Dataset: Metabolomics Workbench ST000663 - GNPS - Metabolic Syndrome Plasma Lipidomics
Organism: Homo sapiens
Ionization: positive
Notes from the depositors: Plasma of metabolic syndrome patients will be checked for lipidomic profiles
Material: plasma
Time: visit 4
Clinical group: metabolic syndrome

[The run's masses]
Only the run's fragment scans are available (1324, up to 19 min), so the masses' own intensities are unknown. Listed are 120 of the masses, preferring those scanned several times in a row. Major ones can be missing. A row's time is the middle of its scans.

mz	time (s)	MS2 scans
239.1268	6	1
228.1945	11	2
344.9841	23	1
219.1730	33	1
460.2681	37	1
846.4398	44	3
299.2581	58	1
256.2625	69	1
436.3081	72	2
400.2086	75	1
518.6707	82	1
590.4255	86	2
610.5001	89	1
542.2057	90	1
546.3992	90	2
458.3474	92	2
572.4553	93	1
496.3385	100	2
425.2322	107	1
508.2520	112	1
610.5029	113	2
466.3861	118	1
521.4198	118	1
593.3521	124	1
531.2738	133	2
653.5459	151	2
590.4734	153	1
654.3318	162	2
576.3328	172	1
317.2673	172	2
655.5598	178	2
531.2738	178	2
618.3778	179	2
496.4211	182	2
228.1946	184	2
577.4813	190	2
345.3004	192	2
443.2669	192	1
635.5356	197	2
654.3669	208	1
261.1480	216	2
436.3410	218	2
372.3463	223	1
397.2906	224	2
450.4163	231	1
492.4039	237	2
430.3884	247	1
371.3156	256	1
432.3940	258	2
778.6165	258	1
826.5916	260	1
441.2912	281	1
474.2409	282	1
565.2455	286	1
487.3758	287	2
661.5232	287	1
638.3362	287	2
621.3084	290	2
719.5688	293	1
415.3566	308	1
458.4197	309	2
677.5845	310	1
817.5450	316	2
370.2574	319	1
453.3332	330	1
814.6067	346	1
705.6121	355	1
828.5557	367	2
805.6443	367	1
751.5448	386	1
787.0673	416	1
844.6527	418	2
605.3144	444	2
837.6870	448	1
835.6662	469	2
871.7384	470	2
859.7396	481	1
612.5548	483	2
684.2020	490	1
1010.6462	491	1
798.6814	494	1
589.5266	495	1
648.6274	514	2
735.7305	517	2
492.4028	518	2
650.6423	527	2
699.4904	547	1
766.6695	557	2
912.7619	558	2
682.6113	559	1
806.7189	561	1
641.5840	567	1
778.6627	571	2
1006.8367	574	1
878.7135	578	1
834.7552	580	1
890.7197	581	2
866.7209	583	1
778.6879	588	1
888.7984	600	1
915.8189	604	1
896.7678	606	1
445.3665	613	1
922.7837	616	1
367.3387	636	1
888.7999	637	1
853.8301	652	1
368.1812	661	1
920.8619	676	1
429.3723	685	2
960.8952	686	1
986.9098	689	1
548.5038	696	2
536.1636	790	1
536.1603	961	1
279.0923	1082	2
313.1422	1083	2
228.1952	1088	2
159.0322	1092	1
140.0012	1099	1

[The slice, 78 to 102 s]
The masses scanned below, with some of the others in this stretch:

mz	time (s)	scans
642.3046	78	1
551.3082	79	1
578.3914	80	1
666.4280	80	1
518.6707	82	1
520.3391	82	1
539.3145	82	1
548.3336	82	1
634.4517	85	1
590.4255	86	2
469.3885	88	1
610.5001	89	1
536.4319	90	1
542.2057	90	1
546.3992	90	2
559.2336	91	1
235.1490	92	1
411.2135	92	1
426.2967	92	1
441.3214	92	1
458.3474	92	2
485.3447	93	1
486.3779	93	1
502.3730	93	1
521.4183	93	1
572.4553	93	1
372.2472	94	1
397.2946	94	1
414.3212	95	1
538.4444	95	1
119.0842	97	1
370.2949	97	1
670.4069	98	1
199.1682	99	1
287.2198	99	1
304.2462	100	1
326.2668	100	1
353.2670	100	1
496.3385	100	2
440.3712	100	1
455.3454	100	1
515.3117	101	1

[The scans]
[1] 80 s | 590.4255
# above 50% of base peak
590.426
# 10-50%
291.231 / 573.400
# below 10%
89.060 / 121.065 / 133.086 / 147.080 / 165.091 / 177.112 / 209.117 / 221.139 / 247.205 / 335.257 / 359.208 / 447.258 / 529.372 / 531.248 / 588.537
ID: Ion C31H60NO9+, likely [M+NH4]+ of C31H56O9; structure open. Class: Phenol ethers.
Annotated peaks: 165.091: C10H13O2+; 247.205: C17H27O+; 291.231: C19H31O2+; 447.258: C22H39O9+; 573.400: C31H57O9+ (loss of NH3); 590.426: precursor
Structure candidates for C31H56O9 [M+NH4]+, most likely first: 0.43 CCCCCCCCCc1ccc(OCCOCCOCCOCCOCCOCCOCCOCCO)cc1; 0.11 CCCCCCC(C)(C)c1ccc(OCCOCCOCCOCCOCCOCCOCCOCCO)cc1; 0.04 CCCCC(CCCC)c1ccc(OCCOCCOCCOCCOCCOCCOCCOCCO)cc1; 0.04 CCC(C)CCC(CC)c1ccc(OCCOCCOCCOCCOCCOCCOCCOCCO)cc1; 0.38 not listed

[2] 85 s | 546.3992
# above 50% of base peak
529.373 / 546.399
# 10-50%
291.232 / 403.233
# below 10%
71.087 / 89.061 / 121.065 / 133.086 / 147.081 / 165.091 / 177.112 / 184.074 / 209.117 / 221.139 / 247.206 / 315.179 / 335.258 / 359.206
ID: Ion C29H56NO8+, likely [M+NH4]+ of C29H52O8; structure open. Class: Benzene and substituted derivatives.
Annotated peaks: 121.065: C8H9O+; 165.091: C10H13O2+; 209.117: C12H17O3+; 247.206: C17H27O+; 291.232: C19H31O2+; 403.233: C20H35O8+; 529.373: C29H53O8+ (loss of NH3); 546.399: precursor
Structure candidates for C29H52O8 [M+NH4]+, most likely first: 0.31 CCCCCCC(C)(C)c1ccc(OCCOCCOCCOCCOCCOCCOCCO)cc1; 0.15 CCCCCCCCCc1ccc(OCCOCCOCCOCCOCCOCCOCCO)cc1; 0.05 CCC(C)CCC(CC)c1ccc(OCCOCCOCCOCCOCCOCCOCCO)cc1; 0.04 CC(C)CCCCCCc1ccc(OCCOCCOCCOCCOCCOCCOCCO)cc1; 0.45 not listed

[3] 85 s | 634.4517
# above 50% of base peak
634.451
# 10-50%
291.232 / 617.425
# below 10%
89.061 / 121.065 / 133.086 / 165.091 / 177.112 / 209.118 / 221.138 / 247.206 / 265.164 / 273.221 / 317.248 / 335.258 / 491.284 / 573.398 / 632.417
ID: [M+NH4]+ of C33H60O10; best candidate, uncertain: Nonoxynol-9, CCCCCCCCCc1ccc(OCCOCCOCCOCCOCCOCCOCCOCCOCCO)cc1. Class: Phenol ethers.
Annotated peaks: 133.086: C6H13O3+; 165.091: C10H13O2+; 177.112: C8H17O4+; 247.206: C17H27O+; 291.232: C19H31O2+; 335.258: C21H35O3+; 491.284: C24H43O10+; 617.425: C33H61O10+ (loss of NH3); 634.451: precursor
Structure candidates for C33H60O10 [M+NH4]+, most likely first: 0.64 Nonoxynol-9, CCCCCCCCCc1ccc(OCCOCCOCCOCCOCCOCCOCCOCCOCCO)cc1; 0.07 CCC(C)CCC(CC)c1ccc(OCCOCCOCCOCCOCCOCCOCCOCCOCCO)cc1; 0.06 CCC(C)CC(C)(CC)c1ccc(OCCOCCOCCOCCOCCOCCOCCOCCOCCO)cc1; 0.04 CCCCCCC(C)(C)c1ccc(OCCOCCOCCOCCOCCOCCOCCOCCOCCO)cc1; 0.19 not listed

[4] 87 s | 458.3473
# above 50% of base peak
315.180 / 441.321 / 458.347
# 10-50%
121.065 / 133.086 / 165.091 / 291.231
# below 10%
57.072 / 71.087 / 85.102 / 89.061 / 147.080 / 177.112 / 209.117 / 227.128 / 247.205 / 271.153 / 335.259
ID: Ion C25H48NO6+, likely [M+NH4]+ of C25H44O6; structure open. Class: Benzene and substituted derivatives.
Annotated peaks: 121.065: C8H9O+; 165.091: C10H13O2+; 209.117: C12H17O3+; 247.205: C17H27O+; 315.180: C16H27O6+; 441.321: C25H45O6+ (loss of NH3); 458.347: precursor
Structure candidates for C25H44O6 [M+NH4]+, most likely first: 0.50 CCCCCCC(C)(C)c1ccc(OCCOCCOCCOCCOCCO)cc1; 0.06 CCCCCCCCCc1ccc(OCCOCCOCCOCCOCCO)cc1; 0.04 CCC(C)CCC(CC)c1ccc(OCCOCCOCCOCCOCCO)cc1; 0.04 CCCCCC(C)(CC)c1ccc(OCCOCCOCCOCCOCCO)cc1; 0.36 not listed

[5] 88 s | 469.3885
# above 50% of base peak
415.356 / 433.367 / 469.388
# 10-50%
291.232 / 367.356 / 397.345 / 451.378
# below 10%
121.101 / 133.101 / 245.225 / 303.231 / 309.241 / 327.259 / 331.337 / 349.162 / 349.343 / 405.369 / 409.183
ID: Ion C28H53O5+, likely [M+H]+ of C28H52O5; structure open.
Annotated peaks: 309.241: C19H33O3+; 367.356: C24H47O2+; 397.345: C28H45O+; 415.356: C28H47O2+ (loss of 3 H2O); 433.367: C28H49O3+ (loss of 2 H2O); 451.378: C28H51O4+ (loss of H2O); 469.388: precursor

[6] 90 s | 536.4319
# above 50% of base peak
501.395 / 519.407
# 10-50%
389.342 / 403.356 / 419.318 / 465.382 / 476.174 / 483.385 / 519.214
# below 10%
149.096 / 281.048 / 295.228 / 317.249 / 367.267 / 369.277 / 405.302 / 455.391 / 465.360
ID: Ion formula probably C32H58NO5+.
Annotated peaks: 149.096: C10H13O+; 295.228: C18H31O3+; 317.249: C21H33O2+; 389.342: C26H45O2+; 403.356: C27H47O2+; 405.302: C25H41O4+; 419.318: C26H43O4+; 455.391: C31H51O2+; 465.360: C28H49O5+ (loss of C4H9N); 465.382: C28H51NO4+•; 483.385: C32H51O3+ (loss of 2 H2O + NH3); 501.395: C32H53O4+ (loss of H2O + NH3); 519.407: C32H55O5+ (loss of NH3)

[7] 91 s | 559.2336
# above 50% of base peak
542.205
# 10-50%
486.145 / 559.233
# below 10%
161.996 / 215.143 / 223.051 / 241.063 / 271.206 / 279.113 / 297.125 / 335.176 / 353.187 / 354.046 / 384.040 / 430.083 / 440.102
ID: Formula candidates: C34H31N4O4+, score 0.43.

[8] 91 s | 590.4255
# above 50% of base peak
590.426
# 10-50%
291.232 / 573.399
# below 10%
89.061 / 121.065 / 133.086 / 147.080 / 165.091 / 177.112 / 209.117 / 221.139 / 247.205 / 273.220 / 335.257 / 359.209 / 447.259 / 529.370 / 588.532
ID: Ion C31H60NO9+, likely [M+NH4]+ of C31H56O9; structure open. Class: Phenol ethers.
Annotated peaks: 165.091: C10H13O2+; 247.205: C17H27O+; 291.232: C19H31O2+; 447.259: C22H39O9+; 573.399: C31H57O9+ (loss of NH3); 590.426: precursor
Structure candidates for C31H56O9 [M+NH4]+, most likely first: 0.43 CCCCCCCCCc1ccc(OCCOCCOCCOCCOCCOCCOCCOCCO)cc1; 0.11 CCCCCCC(C)(C)c1ccc(OCCOCCOCCOCCOCCOCCOCCOCCO)cc1; 0.04 CCCCC(CCCC)c1ccc(OCCOCCOCCOCCOCCOCCOCCOCCO)cc1; 0.04 CCC(C)CCC(CC)c1ccc(OCCOCCOCCOCCOCCOCCOCCOCCO)cc1; 0.38 not listed

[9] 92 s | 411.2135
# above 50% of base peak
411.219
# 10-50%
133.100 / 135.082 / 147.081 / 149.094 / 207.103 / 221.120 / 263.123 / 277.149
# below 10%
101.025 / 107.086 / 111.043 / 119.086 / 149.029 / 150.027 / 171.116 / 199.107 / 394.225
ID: By mass alone: 119.086 C9H11+, 107.086 C8H11+.

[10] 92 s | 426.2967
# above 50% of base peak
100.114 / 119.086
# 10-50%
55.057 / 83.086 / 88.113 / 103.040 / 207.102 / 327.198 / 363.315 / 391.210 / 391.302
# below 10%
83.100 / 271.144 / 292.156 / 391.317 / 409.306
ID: By mass alone: 119.086 C9H11+, 103.040 C4H7O3+, 88.113 C5H14N+, 83.086 C6H11+.

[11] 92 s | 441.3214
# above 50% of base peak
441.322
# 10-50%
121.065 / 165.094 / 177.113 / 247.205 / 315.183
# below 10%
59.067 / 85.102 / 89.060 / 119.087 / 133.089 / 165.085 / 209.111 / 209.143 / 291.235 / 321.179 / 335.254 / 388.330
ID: Appears at about the same time as scan 4, and together they fit one molecule, C25H44O6, as [M+NH4]+ there and [M+H]+ here. That would make the ion C25H45O6+.

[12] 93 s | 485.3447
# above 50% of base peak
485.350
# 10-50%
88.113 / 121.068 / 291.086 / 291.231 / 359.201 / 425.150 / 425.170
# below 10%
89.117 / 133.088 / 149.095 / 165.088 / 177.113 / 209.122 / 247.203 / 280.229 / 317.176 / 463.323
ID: Ion formula C27H49O7+; adduct and structure open. This scan alone may not settle the call.

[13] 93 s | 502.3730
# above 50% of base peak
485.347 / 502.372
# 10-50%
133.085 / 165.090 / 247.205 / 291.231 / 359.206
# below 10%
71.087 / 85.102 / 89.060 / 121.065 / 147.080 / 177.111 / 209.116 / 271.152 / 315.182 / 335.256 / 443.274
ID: Ion C27H52NO7+, likely [M+NH4]+ of C27H48O7; structure open. Class: Benzene and substituted derivatives.
Annotated peaks: 121.065: C8H9O+; 165.090: C10H13O2+; 209.116: C12H17O3+; 247.205: C17H27O+; 359.206: C18H31O7+; 485.347: C27H49O7+ (loss of NH3); 502.372: precursor
Structure candidates for C27H48O7 [M+NH4]+, most likely first: 0.13 CCCCCCC(C)(C)c1ccc(OCCOCCOCCOCCOCCOCCO)cc1; 0.12 CCCCCCCCCc1ccc(OCCOCCOCCOCCOCCOCCO)cc1; 0.75 not listed

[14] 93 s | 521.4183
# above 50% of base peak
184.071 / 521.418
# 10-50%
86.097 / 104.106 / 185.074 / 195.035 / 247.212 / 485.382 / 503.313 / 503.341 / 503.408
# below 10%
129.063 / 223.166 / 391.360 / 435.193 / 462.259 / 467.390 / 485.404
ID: Precursor loses H2O to 503.408. By mass alone: 104.106 C5H14NO+, 86.097 C5H12N+. Possible markers: 104.106 (choline).

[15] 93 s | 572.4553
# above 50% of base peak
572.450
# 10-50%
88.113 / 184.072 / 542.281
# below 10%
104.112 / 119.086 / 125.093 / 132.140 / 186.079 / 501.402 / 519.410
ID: By mass alone: 119.086 C9H11+, 88.113 C5H14N+.

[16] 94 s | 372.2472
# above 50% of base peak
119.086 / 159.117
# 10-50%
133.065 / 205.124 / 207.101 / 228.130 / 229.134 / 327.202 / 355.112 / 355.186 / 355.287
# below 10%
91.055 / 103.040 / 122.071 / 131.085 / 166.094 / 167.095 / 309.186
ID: By mass alone: 159.117 C12H15+, 119.086 C9H11+, 103.040 C4H7O3+, 91.055 C7H7+.

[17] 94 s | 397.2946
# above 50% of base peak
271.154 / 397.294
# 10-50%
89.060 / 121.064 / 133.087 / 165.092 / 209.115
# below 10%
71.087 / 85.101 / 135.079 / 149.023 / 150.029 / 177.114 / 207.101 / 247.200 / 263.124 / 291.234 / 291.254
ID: Ion C23H41O5+, likely [M+H]+ of C23H40O5; structure open.
Annotated peaks: 85.101: C6H13+; 121.064: C8H9O+; 149.023: C8H5O3+; 165.092: C10H13O2+; 207.101: C12H15O3+; 271.154: C14H23O5+; 291.234: C19H31O2+; 397.294: precursor

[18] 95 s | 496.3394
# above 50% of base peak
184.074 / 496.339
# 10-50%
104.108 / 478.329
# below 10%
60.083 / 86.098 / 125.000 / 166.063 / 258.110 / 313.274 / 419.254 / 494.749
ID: [M+H]+ of LPC 16:0, C24H50NO7P (rule-based lipid annotation). Branching and the place of the chain on the backbone are not determined.
Annotated peaks: 104.108: C5H14NO+; 125.000: C2H6O4P+; 184.074: C5H15NO4P+; 313.274: C19H37O3+; 478.329: C24H49NO6P+ (loss of H2O); 496.339: precursor

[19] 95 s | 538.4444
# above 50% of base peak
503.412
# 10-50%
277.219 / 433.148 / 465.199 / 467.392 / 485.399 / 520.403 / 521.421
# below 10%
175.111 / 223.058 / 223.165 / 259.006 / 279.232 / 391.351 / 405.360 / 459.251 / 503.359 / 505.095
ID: Formula candidates: C32H60NO5+, score 0.83. If right, neutral C32H56O5, [M+NH4]+. Under C32H60NO5+: peaks explained: 521.421 C32H57O5+, 503.412 C32H55O4+, 485.399 C32H53O3+, 467.392 C32H51O2+, 405.360 C23H49O5+, 279.232 C18H31O2+, 175.111 C12H15O+. Precursor loses NH3 to 521.421.

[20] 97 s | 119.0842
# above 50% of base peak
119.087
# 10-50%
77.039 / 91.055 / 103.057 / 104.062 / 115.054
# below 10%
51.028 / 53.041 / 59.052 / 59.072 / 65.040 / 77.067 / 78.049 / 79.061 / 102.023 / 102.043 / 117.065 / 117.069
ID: By mass alone: 117.069 C9H9+, 91.055 C7H7+, 77.039 C6H5+. Possible markers: 91.055 (benzyl or tropylium).

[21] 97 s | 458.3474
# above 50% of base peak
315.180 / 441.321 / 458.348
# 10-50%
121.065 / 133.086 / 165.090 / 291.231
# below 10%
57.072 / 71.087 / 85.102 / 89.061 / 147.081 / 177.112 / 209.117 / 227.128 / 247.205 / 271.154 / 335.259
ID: Ion C25H48NO6+, likely [M+NH4]+ of C25H44O6; structure open. Class: Benzene and substituted derivatives.
Annotated peaks: 121.065: C8H9O+; 165.090: C10H13O2+; 209.117: C12H17O3+; 247.205: C17H27O+; 315.180: C16H27O6+; 441.321: C25H45O6+ (loss of NH3); 458.348: precursor
Structure candidates for C25H44O6 [M+NH4]+, most likely first: 0.50 CCCCCCC(C)(C)c1ccc(OCCOCCOCCOCCOCCO)cc1; 0.06 CCCCCCCCCc1ccc(OCCOCCOCCOCCOCCO)cc1; 0.04 CCC(C)CCC(CC)c1ccc(OCCOCCOCCOCCOCCO)cc1; 0.04 CCCCCC(C)(CC)c1ccc(OCCOCCOCCOCCOCCO)cc1; 0.36 not listed

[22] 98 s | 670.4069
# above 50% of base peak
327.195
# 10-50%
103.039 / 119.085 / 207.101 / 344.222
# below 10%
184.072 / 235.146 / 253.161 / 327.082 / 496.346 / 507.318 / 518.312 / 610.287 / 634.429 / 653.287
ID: By mass alone: 119.085 C9H11+, 103.039 C4H7O3+.

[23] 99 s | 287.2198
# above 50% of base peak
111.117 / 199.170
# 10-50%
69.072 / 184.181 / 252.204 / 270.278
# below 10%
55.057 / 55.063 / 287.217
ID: [M+H]+ of C16H30O4, probably 2,2,4-Trimethyl-1,3-pentadienol diisobutyrate, CC(C)C(=O)OCC(C)(C)C(OC(=O)C(C)C)C(C)C. Class: Carboxylic acids and derivatives.
Annotated peaks: 111.117: C8H15+; 199.170: C12H23O2+ (loss of C4H8O2)
Structure candidates for C16H30O4 [M+H]+, most likely first: 0.76 2,2,4-Trimethyl-1,3-pentadienol diisobutyrate, CC(C)C(=O)OCC(C)(C)C(OC(=O)C(C)C)C(C)C; 0.06 2,4,4-trimethylpentane-1,3-diyl bis(2-methylpropanoate), CC(C)C(=O)OCC(C)C(OC(=O)C(C)C)C(C)(C)C; 0.04 (3-butanoyloxy-2,2,4-trimethylpentyl) butanoate, CCCC(=O)OCC(C)(C)C(OC(=O)CCC)C(C)C; 0.14 not listed

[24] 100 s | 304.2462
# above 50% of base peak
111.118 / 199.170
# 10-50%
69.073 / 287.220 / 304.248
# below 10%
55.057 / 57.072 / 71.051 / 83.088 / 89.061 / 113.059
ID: Elutes with scan 23, and the two masses fit one molecule, C16H30O4, as [M+H]+ there and [M+NH4]+ here. So this ion is probably C16H34NO4+.

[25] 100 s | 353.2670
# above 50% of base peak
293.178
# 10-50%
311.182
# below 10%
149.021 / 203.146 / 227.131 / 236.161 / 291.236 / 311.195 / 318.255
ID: Ion formula probably C21H37O4+. This ion alone may not settle the call. Much of the strong signal is not assigned to this ion.

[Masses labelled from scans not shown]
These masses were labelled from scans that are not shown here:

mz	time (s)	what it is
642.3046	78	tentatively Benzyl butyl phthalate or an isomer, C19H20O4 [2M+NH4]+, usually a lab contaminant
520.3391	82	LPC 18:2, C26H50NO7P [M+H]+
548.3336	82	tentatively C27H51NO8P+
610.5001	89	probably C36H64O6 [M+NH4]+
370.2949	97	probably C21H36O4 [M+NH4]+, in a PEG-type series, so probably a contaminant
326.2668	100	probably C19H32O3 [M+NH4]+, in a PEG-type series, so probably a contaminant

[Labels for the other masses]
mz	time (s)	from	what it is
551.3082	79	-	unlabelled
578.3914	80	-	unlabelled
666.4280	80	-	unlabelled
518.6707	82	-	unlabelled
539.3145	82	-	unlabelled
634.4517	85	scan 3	tentatively Nonoxynol-9, C33H60O10 [M+NH4]+, usually a lab contaminant
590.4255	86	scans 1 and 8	probably C31H56O9 [M+NH4]+, in a PEG-type series, so probably a contaminant
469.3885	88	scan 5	probably C28H52O5 [M+H]+
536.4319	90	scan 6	tentatively C32H58NO5+
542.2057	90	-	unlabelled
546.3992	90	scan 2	probably C29H52O8 [M+NH4]+, in a PEG-type series, so probably a contaminant
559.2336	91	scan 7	unlabelled
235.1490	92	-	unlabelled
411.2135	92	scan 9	unlabelled
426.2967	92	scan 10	unlabelled
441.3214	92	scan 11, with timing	probably [M+H]+ of the molecule that gives 458.3474 (C25H44O6), in a PEG-type series, so probably a contaminant
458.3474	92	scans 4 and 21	probably C25H44O6 [M+NH4]+, in a PEG-type series, so probably a contaminant
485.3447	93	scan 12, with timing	probably [M+H]+ of the molecule that gives 502.3730 (C27H48O7), in a PEG-type series, so probably a contaminant
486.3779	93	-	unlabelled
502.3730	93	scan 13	probably C27H48O7 [M+NH4]+, in a PEG-type series, so probably a contaminant
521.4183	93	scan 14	unlabelled
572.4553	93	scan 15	unlabelled
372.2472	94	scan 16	unlabelled
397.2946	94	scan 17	probably C23H40O5 [M+H]+
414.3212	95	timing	probably [M+NH4]+ of the molecule that gives 397.2946 (C23H40O5)
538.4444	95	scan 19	unlabelled
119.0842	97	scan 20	unlabelled
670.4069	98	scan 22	unlabelled
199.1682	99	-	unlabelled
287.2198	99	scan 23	likely 2,2,4-Trimethyl-1,3-pentadienol diisobutyrate, C16H30O4 [M+H]+, usually a lab contaminant
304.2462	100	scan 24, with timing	probably [M+NH4]+ of the molecule that gives 287.2198 (C16H30O4), usually a lab contaminant
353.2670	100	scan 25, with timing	probably [M+H]+ of the molecule that gives 370.2949 (C21H36O4), in a PEG-type series, so probably a contaminant
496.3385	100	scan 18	LPC 16:0, C24H50NO7P [M+H]+
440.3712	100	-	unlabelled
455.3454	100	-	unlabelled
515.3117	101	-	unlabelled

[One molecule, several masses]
- At 92 s, 2 masses probably come from one molecule, C25H44O6, in a PEG-type series, so probably a contaminant: 458.3474 [M+NH4]+ and 441.3214 [M+H]+.
- At 93 s, 2 masses probably come from one molecule, C27H48O7, in a PEG-type series, so probably a contaminant: 502.3730 [M+NH4]+ and 485.3447 [M+H]+.
- At 94 s, 2 masses probably come from one molecule, C23H40O5: 397.2946 [M+H]+ and 414.3212 [M+NH4]+.
- At 97 s, 2 masses probably come from one molecule, C21H36O4, in a PEG-type series, so probably a contaminant: 370.2949 [M+NH4]+ and 353.2670 [M+H]+.
- At 99 s, 2 masses probably come from one molecule, likely 2,2,4-Trimethyl-1,3-pentadienol diisobutyrate (C16H30O4), usually a lab contaminant: 287.2198 [M+H]+ and 304.2462 [M+NH4]+.